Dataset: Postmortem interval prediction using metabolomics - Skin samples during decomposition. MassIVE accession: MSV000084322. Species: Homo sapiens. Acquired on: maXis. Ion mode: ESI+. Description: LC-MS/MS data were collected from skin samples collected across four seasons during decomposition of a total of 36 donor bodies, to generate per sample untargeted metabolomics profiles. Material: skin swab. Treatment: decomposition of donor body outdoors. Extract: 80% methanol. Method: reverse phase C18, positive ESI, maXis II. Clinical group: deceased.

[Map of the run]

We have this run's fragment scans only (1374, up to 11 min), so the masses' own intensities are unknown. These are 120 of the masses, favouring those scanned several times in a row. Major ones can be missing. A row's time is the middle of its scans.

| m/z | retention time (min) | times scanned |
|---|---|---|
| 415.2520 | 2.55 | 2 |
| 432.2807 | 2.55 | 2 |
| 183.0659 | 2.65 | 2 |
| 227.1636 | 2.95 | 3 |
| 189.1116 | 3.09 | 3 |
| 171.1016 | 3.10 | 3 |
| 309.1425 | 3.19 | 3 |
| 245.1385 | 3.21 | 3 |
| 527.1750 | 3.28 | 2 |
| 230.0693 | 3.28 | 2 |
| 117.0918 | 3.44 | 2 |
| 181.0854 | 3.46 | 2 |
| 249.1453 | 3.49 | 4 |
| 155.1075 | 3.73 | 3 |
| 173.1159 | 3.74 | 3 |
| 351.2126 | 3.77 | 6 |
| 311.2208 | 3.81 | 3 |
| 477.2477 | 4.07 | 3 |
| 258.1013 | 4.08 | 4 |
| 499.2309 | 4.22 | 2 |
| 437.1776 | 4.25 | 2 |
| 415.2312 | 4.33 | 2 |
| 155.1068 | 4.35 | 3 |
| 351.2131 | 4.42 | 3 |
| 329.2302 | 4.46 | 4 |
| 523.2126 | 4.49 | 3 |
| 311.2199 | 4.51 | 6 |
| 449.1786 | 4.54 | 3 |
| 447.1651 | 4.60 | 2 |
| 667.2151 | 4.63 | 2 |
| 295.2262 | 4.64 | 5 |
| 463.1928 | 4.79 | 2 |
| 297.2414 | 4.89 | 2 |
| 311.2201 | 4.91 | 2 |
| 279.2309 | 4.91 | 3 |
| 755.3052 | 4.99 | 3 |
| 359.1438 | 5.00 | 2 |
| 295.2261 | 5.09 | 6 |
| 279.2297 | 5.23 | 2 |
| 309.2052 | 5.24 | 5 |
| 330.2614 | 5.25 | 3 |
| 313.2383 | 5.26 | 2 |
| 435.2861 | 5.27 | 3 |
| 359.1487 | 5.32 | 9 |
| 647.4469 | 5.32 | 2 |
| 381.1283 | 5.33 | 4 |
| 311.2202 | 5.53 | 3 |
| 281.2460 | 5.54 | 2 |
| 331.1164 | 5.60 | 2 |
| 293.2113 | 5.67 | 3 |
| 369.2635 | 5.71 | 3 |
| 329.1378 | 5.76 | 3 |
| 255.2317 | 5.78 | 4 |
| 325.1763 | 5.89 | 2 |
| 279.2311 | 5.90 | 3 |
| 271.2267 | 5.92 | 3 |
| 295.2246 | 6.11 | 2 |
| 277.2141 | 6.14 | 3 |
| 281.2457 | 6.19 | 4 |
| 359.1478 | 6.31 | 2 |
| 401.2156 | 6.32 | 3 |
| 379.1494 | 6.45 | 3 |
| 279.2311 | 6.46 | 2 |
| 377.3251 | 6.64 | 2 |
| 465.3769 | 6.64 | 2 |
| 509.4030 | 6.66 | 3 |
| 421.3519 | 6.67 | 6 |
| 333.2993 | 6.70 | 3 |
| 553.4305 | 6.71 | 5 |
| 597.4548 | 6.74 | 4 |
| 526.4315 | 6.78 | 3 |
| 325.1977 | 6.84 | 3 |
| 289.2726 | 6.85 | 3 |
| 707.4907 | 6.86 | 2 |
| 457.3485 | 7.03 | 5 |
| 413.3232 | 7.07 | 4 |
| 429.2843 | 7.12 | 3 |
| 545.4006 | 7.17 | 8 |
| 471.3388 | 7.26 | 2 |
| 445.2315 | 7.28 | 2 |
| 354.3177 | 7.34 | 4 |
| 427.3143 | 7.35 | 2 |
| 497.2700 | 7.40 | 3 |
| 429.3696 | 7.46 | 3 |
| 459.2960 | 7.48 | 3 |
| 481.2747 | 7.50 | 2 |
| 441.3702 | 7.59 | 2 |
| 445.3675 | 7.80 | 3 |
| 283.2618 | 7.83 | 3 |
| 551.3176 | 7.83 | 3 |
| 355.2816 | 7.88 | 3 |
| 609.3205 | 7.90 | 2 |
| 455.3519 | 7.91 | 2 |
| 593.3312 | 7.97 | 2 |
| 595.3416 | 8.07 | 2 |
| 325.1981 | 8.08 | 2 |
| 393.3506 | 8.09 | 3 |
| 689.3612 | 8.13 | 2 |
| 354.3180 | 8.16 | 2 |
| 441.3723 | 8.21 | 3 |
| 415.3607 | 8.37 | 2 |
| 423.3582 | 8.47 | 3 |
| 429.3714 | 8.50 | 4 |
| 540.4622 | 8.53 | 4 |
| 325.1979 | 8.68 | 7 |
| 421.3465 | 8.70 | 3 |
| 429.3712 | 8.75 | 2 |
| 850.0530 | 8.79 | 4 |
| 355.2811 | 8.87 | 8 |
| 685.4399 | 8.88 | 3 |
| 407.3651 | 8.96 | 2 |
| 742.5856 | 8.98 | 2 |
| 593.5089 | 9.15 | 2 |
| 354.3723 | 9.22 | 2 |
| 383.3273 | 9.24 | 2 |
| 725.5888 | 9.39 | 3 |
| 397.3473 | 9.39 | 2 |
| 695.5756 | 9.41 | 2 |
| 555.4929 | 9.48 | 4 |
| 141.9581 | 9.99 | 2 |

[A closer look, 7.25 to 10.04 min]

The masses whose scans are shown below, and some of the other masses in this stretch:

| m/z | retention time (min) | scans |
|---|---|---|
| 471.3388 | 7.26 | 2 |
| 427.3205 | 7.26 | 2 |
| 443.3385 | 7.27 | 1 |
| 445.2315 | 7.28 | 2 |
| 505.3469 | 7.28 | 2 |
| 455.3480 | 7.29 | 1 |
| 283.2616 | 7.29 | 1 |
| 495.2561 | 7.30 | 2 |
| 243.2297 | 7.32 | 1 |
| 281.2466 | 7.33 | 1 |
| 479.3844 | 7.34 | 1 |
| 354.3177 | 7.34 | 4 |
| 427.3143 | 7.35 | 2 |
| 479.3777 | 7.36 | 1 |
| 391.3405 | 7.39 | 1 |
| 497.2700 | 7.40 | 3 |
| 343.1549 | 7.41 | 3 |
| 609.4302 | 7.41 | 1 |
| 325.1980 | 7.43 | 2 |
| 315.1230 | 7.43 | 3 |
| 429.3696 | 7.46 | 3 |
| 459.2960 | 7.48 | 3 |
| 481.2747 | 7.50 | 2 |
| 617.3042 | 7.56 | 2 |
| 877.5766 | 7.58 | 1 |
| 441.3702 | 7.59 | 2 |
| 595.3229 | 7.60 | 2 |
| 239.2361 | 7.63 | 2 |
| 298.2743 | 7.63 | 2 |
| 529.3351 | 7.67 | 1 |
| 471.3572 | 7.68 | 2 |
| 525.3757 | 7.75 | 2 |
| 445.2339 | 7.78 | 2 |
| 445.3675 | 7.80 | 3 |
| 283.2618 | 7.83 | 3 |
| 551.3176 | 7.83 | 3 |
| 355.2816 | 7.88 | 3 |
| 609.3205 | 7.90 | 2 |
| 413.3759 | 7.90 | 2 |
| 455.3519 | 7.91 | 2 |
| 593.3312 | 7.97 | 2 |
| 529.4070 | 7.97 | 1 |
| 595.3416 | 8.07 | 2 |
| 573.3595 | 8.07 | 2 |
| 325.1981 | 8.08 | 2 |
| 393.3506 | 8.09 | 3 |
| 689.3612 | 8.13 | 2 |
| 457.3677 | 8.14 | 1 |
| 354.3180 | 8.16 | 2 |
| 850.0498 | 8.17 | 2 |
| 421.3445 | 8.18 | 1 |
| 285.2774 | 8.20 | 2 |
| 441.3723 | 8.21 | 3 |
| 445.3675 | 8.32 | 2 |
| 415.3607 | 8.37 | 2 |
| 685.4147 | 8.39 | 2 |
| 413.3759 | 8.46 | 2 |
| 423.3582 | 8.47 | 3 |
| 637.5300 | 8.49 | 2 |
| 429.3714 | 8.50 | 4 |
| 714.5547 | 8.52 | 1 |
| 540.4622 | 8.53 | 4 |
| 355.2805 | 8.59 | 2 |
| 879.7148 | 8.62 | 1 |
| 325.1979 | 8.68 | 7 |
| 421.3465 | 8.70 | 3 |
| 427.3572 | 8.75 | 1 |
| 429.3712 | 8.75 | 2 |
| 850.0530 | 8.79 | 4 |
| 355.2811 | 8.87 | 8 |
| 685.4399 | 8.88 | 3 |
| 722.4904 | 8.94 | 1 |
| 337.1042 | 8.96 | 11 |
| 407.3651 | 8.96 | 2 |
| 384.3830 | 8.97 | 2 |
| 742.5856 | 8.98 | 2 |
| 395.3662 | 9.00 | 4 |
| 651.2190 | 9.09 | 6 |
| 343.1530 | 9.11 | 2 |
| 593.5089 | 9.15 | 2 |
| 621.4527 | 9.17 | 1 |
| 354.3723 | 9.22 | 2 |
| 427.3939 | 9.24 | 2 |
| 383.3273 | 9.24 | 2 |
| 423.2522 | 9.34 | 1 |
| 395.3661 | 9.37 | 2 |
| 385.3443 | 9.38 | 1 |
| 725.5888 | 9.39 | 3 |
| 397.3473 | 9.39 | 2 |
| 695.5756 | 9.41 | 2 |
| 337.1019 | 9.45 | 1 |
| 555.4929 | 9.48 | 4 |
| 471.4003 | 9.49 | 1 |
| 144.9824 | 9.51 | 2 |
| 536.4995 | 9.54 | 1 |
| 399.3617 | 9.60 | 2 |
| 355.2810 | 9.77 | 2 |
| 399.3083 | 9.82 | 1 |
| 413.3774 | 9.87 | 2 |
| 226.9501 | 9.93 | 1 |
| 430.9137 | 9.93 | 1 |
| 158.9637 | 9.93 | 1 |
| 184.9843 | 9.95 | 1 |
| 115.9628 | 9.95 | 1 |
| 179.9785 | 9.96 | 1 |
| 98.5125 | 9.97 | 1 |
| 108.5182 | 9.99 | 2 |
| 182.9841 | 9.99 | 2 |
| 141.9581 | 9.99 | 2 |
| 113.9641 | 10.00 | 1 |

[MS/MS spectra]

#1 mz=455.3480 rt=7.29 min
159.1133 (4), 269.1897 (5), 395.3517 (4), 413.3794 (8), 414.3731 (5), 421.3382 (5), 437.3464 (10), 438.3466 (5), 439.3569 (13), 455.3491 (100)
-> Best ion formula, uncertain: C30H47O3+. A better scan would help confirm this.

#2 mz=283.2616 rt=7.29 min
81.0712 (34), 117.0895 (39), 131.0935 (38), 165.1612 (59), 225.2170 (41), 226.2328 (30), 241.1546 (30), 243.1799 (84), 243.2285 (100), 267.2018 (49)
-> Best ion formula, uncertain: C18H35O2+. A better scan would help confirm this. Some main peaks are unassigned, so the spectrum may be mixed.

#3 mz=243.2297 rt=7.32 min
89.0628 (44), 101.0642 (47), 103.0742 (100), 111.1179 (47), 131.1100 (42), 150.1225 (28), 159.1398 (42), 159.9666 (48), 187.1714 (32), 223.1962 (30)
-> No confident formula. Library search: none.

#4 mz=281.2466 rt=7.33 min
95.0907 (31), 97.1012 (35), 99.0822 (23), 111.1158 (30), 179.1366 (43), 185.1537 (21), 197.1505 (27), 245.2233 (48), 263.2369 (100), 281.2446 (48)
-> Precursor loses H2O to 263.2369. The ion is C18H33O2+. Some main peaks are unassigned, so the spectrum may be mixed.

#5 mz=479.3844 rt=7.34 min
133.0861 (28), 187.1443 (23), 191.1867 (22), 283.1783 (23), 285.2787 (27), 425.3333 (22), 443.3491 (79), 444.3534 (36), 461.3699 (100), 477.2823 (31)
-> No confident formula. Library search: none.

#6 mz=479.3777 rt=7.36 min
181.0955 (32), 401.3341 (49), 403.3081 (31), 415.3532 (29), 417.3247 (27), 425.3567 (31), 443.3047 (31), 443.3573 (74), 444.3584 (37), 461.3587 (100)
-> Precursor loses 2 H2O to 443.3573, C6H6 to 401.3341. No confident formula. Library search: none.

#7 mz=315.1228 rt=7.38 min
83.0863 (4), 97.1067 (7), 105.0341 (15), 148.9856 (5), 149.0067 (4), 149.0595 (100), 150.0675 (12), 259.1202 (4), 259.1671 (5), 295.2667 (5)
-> Tentatively Diethylene glycol dibenzoate, O=C(OCCOCCOC(=O)c1ccccc1)c1ccccc1 (C18H18O5, [M+H]+). A better scan would help confirm this.
Structure candidates for C18H18O5 [M+H]+, most likely first:
  Diethylene glycol dibenzoate, O=C(OCCOCCOC(=O)c1ccccc1)c1ccccc1, p=70%
  something else, p=30%

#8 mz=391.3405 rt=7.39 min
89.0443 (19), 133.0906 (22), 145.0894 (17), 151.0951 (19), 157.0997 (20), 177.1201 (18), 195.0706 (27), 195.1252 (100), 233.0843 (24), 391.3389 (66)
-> Best ion formula, uncertain: C22H47O5+. A better scan would help confirm this. Some main peaks are unassigned, so the spectrum may be mixed.

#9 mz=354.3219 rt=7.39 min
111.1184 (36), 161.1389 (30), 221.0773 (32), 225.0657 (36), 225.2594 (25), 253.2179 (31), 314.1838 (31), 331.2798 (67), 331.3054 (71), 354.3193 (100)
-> By mass alone: 161.1389 C6H17N4O+, 111.1184 C8H15+. No confident formula. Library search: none.

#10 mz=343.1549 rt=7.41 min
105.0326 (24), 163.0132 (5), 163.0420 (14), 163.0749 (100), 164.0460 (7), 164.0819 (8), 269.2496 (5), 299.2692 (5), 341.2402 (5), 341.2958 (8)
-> Tentatively Di(propylene glycol) dibenzoate, CC(COCC(C)OC(=O)c1ccccc1)OC(=O)c1ccccc1 (C20H22O5, [M+H]+). A better scan would help confirm this.
Structure candidates for C20H22O5 [M+H]+, most likely first:
  Di(propylene glycol) dibenzoate, CC(COCC(C)OC(=O)c1ccccc1)OC(=O)c1ccccc1, p=58%
  2-(2-benzoyloxypropoxy)propyl benzoate, CC(COC(=O)c1ccccc1)OCC(C)OC(=O)c1ccccc1, p=5%
  3-(3-benzoyloxypropoxy)propyl benzoate, O=C(OCCCOCCCOC(=O)c1ccccc1)c1ccccc1, p=5%
  something else, p=32%

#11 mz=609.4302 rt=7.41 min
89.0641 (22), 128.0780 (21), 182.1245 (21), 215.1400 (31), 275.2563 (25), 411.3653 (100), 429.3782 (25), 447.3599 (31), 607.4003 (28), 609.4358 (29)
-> Best ion formula, uncertain: C35H61O8+. A better scan would help confirm this. Some main peaks are unassigned, so the spectrum may be mixed.

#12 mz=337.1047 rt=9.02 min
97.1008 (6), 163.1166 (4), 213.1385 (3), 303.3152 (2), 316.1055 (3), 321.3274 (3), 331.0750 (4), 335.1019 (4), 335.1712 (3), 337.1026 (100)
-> Best ion formula, uncertain: C18H18NaO5+. Another ion of the same compound would help confirm this.

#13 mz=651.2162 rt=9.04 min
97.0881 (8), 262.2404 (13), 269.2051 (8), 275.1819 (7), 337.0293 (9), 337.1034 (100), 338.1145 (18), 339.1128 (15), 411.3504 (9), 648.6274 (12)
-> The ion is C36H36NaO10+. A better scan would help confirm this.

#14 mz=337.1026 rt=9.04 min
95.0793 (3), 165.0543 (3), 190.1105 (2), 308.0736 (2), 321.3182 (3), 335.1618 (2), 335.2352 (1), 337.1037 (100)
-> Best ion formula, uncertain: C18H18NaO5+. Another ion of the same compound would help confirm this.

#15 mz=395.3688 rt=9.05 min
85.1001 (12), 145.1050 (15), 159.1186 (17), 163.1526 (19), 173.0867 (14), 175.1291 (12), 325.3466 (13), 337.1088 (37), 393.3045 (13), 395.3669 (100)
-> Best ion formula, uncertain: C29H47+. A better scan would help confirm this. Some main peaks are unassigned, so the spectrum may be mixed.

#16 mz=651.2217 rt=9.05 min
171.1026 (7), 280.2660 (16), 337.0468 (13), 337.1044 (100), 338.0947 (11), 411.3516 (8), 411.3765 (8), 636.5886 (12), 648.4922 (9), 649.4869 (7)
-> The ion is C36H36NaO10+. A better scan would help confirm this.

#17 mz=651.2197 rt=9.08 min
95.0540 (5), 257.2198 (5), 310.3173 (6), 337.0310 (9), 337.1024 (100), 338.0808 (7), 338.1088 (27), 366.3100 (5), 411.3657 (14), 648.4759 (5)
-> The ion is C36H36NaO10+. A better scan would help confirm this.

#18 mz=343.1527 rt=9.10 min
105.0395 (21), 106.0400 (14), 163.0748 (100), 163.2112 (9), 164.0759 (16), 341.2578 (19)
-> Tentatively Di(propylene glycol) dibenzoate, CC(COCC(C)OC(=O)c1ccccc1)OC(=O)c1ccccc1 (C20H22O5, [M+H]+). Likely class: Benzene and substituted derivatives. A better scan would help confirm this.
Structure candidates for C20H22O5 [M+H]+, most likely first:
  Di(propylene glycol) dibenzoate, CC(COCC(C)OC(=O)c1ccccc1)OC(=O)c1ccccc1, p=57%
  2-(2-benzoyloxypropoxy)propyl benzoate, CC(COC(=O)c1ccccc1)OCC(C)OC(=O)c1ccccc1, p=10%
  3-(3-benzoyloxypropoxy)propyl benzoate, O=C(OCCCOCCCOC(=O)c1ccccc1)c1ccccc1, p=9%
  2-(1-benzoyloxypropan-2-yloxy)propyl benzoate, CC(COC(=O)c1ccccc1)OC(C)COC(=O)c1ccccc1, p=8%
  something else, p=16%

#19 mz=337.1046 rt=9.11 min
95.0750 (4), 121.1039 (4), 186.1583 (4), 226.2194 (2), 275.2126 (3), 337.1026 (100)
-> The ion is C18H18NaO5+. Another ion of the same compound would help confirm this.

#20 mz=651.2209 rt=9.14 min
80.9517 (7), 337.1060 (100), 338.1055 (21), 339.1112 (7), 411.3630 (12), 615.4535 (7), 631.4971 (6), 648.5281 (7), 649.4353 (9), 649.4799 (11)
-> The ion is C36H36NaO10+. A better scan would help confirm this.

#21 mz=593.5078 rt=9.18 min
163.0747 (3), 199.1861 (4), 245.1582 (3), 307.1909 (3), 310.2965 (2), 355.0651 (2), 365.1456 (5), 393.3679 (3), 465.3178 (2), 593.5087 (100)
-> Best ion formula, uncertain: C32H69N2O7+. Another ion of the same compound would help confirm this.

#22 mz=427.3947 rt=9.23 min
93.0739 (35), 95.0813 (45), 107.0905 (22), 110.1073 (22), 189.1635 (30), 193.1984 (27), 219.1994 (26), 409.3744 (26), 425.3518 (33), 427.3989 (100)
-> Best ion formula, uncertain: C30H51O+. A better scan would help confirm this. Some main peaks are unassigned, so the spectrum may be mixed.

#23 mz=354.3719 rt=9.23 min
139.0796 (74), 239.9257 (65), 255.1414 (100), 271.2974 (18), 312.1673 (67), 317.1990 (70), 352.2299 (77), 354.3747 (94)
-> Best ion formula, uncertain: C23H48NO+. A better scan would help confirm this. Some main peaks are unassigned, so the spectrum may be mixed.

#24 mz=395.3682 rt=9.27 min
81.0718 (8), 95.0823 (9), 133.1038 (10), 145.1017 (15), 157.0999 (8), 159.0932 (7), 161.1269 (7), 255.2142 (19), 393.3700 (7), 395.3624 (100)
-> By mass alone: 145.1017 C11H13+. No confident formula. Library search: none.

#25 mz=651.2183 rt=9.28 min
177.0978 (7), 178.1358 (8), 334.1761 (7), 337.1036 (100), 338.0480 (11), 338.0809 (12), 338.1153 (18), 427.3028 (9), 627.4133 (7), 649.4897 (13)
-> The ion is C36H36NaO10+. A better scan would help confirm this.

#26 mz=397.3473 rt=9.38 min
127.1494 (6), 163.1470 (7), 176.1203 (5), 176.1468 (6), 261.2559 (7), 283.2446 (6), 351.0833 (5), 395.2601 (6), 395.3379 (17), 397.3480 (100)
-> Best ion formula, uncertain: C28H45O+. A better scan would help confirm this.

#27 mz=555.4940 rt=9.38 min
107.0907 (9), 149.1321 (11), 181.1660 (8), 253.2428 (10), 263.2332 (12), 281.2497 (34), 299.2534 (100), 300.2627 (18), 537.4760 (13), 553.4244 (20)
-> The ion is C34H67O5+. A better scan would help confirm this. Some main peaks are unassigned, so the spectrum may be mixed.

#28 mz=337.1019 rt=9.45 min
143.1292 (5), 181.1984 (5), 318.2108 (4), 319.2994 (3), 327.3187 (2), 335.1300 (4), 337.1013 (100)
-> Best ion formula, uncertain: C18H18NaO5+. Another ion of the same compound would help confirm this.

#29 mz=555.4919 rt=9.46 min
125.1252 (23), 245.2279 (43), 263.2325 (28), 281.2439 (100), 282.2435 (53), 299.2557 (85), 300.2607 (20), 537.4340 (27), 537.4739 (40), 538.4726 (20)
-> Best ion formula, uncertain: C34H67O5+. A better scan would help confirm this. Some main peaks are unassigned, so the spectrum may be mixed.

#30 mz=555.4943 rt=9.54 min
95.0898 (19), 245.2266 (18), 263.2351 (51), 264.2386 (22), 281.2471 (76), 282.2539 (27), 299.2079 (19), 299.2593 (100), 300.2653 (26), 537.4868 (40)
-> Precursor loses H2O to 537.4868. Best ion formula, uncertain: C34H67O5+.

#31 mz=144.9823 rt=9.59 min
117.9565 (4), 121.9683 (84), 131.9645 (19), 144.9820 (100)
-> Best ion formula, uncertain: C5H2N2NaS+. A better scan would help confirm this.

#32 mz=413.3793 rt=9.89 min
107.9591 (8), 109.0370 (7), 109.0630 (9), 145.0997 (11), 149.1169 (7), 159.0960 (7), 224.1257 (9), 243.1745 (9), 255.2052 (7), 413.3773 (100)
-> Best ion formula, uncertain: C29H49O+. A better scan would help confirm this.

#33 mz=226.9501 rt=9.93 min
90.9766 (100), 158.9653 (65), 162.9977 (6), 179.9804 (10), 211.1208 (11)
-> Likely salt cluster ion. A better scan would help confirm this.

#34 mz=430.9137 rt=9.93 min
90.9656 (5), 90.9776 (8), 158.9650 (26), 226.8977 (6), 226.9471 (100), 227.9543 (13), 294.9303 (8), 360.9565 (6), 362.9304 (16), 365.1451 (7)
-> Likely salt cluster ion.

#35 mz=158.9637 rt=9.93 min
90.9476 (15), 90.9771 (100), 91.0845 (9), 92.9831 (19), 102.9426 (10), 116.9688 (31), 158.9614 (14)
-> Likely salt cluster ion. A better scan would help confirm this.

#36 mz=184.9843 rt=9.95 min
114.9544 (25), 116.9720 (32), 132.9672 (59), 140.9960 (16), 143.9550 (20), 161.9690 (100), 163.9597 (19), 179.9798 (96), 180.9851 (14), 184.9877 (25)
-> Likely inorganic or metal-containing ion.

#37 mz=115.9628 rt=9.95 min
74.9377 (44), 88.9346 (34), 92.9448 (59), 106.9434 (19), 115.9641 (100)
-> Likely inorganic or metal-containing ion. A better scan would help confirm this.

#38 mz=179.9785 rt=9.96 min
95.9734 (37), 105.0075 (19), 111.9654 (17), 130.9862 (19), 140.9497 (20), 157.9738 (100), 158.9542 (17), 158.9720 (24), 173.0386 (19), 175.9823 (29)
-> Likely inorganic or metal-containing ion. A better scan would help confirm this.

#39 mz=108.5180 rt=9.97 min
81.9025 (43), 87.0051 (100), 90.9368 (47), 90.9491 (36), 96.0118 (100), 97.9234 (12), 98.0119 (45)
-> Likely inorganic or metal-containing ion. A better scan would help confirm this.

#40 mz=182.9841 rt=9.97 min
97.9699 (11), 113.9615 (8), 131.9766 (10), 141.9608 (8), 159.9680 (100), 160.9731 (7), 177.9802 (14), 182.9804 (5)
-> Likely inorganic or metal-containing ion.

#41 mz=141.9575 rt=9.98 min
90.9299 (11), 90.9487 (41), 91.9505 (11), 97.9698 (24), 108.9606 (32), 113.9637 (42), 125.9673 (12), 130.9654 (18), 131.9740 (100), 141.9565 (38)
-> Likely inorganic or metal-containing ion. A better scan would help confirm this.

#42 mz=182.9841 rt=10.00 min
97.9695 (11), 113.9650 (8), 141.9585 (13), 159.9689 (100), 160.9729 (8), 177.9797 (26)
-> Likely inorganic or metal-containing ion.

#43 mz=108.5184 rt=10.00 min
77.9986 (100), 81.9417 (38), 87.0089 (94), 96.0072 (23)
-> Likely inorganic or metal-containing ion. A better scan would help confirm this.

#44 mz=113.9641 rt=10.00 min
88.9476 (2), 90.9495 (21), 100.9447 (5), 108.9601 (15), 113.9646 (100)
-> Probably not a sample metabolite as such: iron adduct ion, FeC2H4NO+.

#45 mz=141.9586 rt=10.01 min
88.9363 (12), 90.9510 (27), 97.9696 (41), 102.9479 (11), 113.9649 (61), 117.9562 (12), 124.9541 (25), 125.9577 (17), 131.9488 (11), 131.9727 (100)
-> Likely inorganic or metal-containing ion.

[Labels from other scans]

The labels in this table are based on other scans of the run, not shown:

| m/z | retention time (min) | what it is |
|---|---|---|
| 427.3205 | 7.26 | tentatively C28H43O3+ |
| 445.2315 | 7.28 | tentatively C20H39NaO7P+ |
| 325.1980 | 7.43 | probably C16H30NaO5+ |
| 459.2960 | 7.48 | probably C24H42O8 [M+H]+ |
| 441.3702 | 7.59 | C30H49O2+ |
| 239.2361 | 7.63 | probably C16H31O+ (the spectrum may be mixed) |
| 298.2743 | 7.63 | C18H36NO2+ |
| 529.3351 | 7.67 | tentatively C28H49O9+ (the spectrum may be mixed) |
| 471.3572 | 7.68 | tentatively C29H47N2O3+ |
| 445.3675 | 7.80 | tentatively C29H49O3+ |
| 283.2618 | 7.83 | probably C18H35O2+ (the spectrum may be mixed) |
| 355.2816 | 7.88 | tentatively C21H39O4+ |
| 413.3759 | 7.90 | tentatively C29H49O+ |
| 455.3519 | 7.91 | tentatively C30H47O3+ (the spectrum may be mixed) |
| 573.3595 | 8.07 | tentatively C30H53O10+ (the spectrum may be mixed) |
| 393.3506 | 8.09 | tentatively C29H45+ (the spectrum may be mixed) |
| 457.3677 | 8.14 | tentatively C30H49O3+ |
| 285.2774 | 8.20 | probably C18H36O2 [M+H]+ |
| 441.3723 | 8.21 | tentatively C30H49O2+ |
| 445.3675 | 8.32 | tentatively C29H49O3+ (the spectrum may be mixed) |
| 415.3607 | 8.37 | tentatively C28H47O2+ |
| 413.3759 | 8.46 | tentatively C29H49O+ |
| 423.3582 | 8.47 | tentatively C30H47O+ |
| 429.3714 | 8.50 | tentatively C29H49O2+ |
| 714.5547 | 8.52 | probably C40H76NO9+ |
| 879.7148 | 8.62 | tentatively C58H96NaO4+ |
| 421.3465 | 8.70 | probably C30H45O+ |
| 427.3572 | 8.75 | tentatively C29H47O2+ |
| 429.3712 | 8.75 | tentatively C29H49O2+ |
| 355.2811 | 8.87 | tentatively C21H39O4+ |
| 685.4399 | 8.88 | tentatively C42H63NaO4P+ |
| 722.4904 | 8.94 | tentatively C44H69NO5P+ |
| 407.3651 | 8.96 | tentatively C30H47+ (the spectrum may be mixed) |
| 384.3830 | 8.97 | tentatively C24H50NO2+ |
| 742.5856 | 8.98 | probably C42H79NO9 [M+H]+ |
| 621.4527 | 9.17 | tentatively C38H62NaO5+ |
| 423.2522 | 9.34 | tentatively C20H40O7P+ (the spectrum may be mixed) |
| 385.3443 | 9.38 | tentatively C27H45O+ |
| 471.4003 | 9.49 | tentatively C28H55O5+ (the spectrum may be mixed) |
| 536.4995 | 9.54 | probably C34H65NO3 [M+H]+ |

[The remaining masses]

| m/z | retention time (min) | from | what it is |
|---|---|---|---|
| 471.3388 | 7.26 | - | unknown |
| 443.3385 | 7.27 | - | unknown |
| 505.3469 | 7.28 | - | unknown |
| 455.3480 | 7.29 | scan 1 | tentatively C30H47O3+ |
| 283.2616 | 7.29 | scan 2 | tentatively C18H35O2+ (the spectrum may be mixed) |
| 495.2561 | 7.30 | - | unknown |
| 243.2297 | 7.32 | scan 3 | unknown |
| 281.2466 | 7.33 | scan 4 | probably C18H33O2+ (the spectrum may be mixed) |
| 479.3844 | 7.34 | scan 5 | unknown |
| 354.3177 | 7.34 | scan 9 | unknown |
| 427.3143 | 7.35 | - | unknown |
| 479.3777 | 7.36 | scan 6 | unknown |
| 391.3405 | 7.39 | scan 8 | tentatively C22H47O5+ (the spectrum may be mixed) |
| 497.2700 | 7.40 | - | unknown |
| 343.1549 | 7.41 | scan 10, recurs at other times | tentatively Di(propylene glycol) dibenzoate, C20H22O5 [M+H]+, usually a lab contaminant (perhaps background, or a peak's tail) |
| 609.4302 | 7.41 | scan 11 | tentatively C35H61O8+ (the spectrum may be mixed) |
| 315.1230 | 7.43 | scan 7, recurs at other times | tentatively Diethylene glycol dibenzoate, C18H18O5 [M+H]+, usually a lab contaminant (perhaps background, or a peak's tail) |
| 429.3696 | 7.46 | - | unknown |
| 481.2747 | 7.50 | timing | probably [M+Na]+ of the molecule that gives 459.2960 (C24H42O8) |
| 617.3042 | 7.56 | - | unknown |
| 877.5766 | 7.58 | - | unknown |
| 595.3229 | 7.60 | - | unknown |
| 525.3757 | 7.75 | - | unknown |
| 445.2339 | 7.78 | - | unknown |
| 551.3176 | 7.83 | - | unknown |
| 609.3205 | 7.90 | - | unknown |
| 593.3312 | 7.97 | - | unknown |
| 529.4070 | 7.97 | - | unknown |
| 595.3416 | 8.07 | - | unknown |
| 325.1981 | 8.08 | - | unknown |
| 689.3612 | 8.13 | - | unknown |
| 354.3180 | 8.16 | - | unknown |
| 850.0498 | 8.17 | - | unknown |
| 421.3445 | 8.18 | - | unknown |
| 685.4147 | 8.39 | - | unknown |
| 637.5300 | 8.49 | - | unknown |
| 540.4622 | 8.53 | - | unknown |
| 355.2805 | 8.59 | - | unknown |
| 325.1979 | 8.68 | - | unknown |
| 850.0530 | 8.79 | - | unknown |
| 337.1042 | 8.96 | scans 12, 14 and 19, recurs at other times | tentatively C18H18NaO5+ (perhaps background, or a peak's tail) |
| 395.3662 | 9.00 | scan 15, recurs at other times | tentatively C29H47+ (the spectrum may be mixed) (perhaps background, or a peak's tail) |
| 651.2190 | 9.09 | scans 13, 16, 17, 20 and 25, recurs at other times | probably C36H36NaO10+ (perhaps background, or a peak's tail) |
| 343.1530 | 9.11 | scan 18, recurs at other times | tentatively Di(propylene glycol) dibenzoate, C20H22O5 [M+H]+, usually a lab contaminant (perhaps background, or a peak's tail) |
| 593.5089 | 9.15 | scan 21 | tentatively C32H69N2O7+ |
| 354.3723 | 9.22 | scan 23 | tentatively C23H48NO+ (the spectrum may be mixed) |
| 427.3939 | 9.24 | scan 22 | tentatively C30H51O+ (the spectrum may be mixed) |
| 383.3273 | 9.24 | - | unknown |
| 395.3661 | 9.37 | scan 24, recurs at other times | unknown (perhaps background, or a peak's tail) |
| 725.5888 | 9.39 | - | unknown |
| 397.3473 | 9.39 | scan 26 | tentatively C28H45O+ |
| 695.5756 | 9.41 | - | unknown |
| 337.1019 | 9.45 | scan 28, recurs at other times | tentatively C18H18NaO5+ (perhaps background, or a peak's tail) |
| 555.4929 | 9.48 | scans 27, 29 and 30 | probably C34H67O5+ (the spectrum may be mixed) |
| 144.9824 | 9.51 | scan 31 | tentatively C5H2N2NaS+ |
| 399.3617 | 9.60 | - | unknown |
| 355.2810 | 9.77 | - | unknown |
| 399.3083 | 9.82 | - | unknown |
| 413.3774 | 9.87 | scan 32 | tentatively C29H49O+ |
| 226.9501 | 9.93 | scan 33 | probably a salt cluster ion |
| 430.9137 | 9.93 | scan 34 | probably a salt cluster ion |
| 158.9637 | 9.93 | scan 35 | probably a salt cluster ion |
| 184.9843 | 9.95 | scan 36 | probably an inorganic or metal-containing ion |
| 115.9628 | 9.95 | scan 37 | probably an inorganic or metal-containing ion |
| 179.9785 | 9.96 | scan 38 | probably an inorganic or metal-containing ion |
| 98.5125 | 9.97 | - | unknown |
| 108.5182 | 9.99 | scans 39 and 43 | probably an inorganic or metal-containing ion |
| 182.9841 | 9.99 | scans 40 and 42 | probably an inorganic or metal-containing ion |
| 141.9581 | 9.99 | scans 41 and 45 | probably an inorganic or metal-containing ion |
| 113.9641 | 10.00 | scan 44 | probably an iron adduct ion |

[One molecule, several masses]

- At 7.48 min, 2 masses probably come from one molecule, C24H42O8: 459.2960 [M+H]+ and 481.2747 [M+Na]+.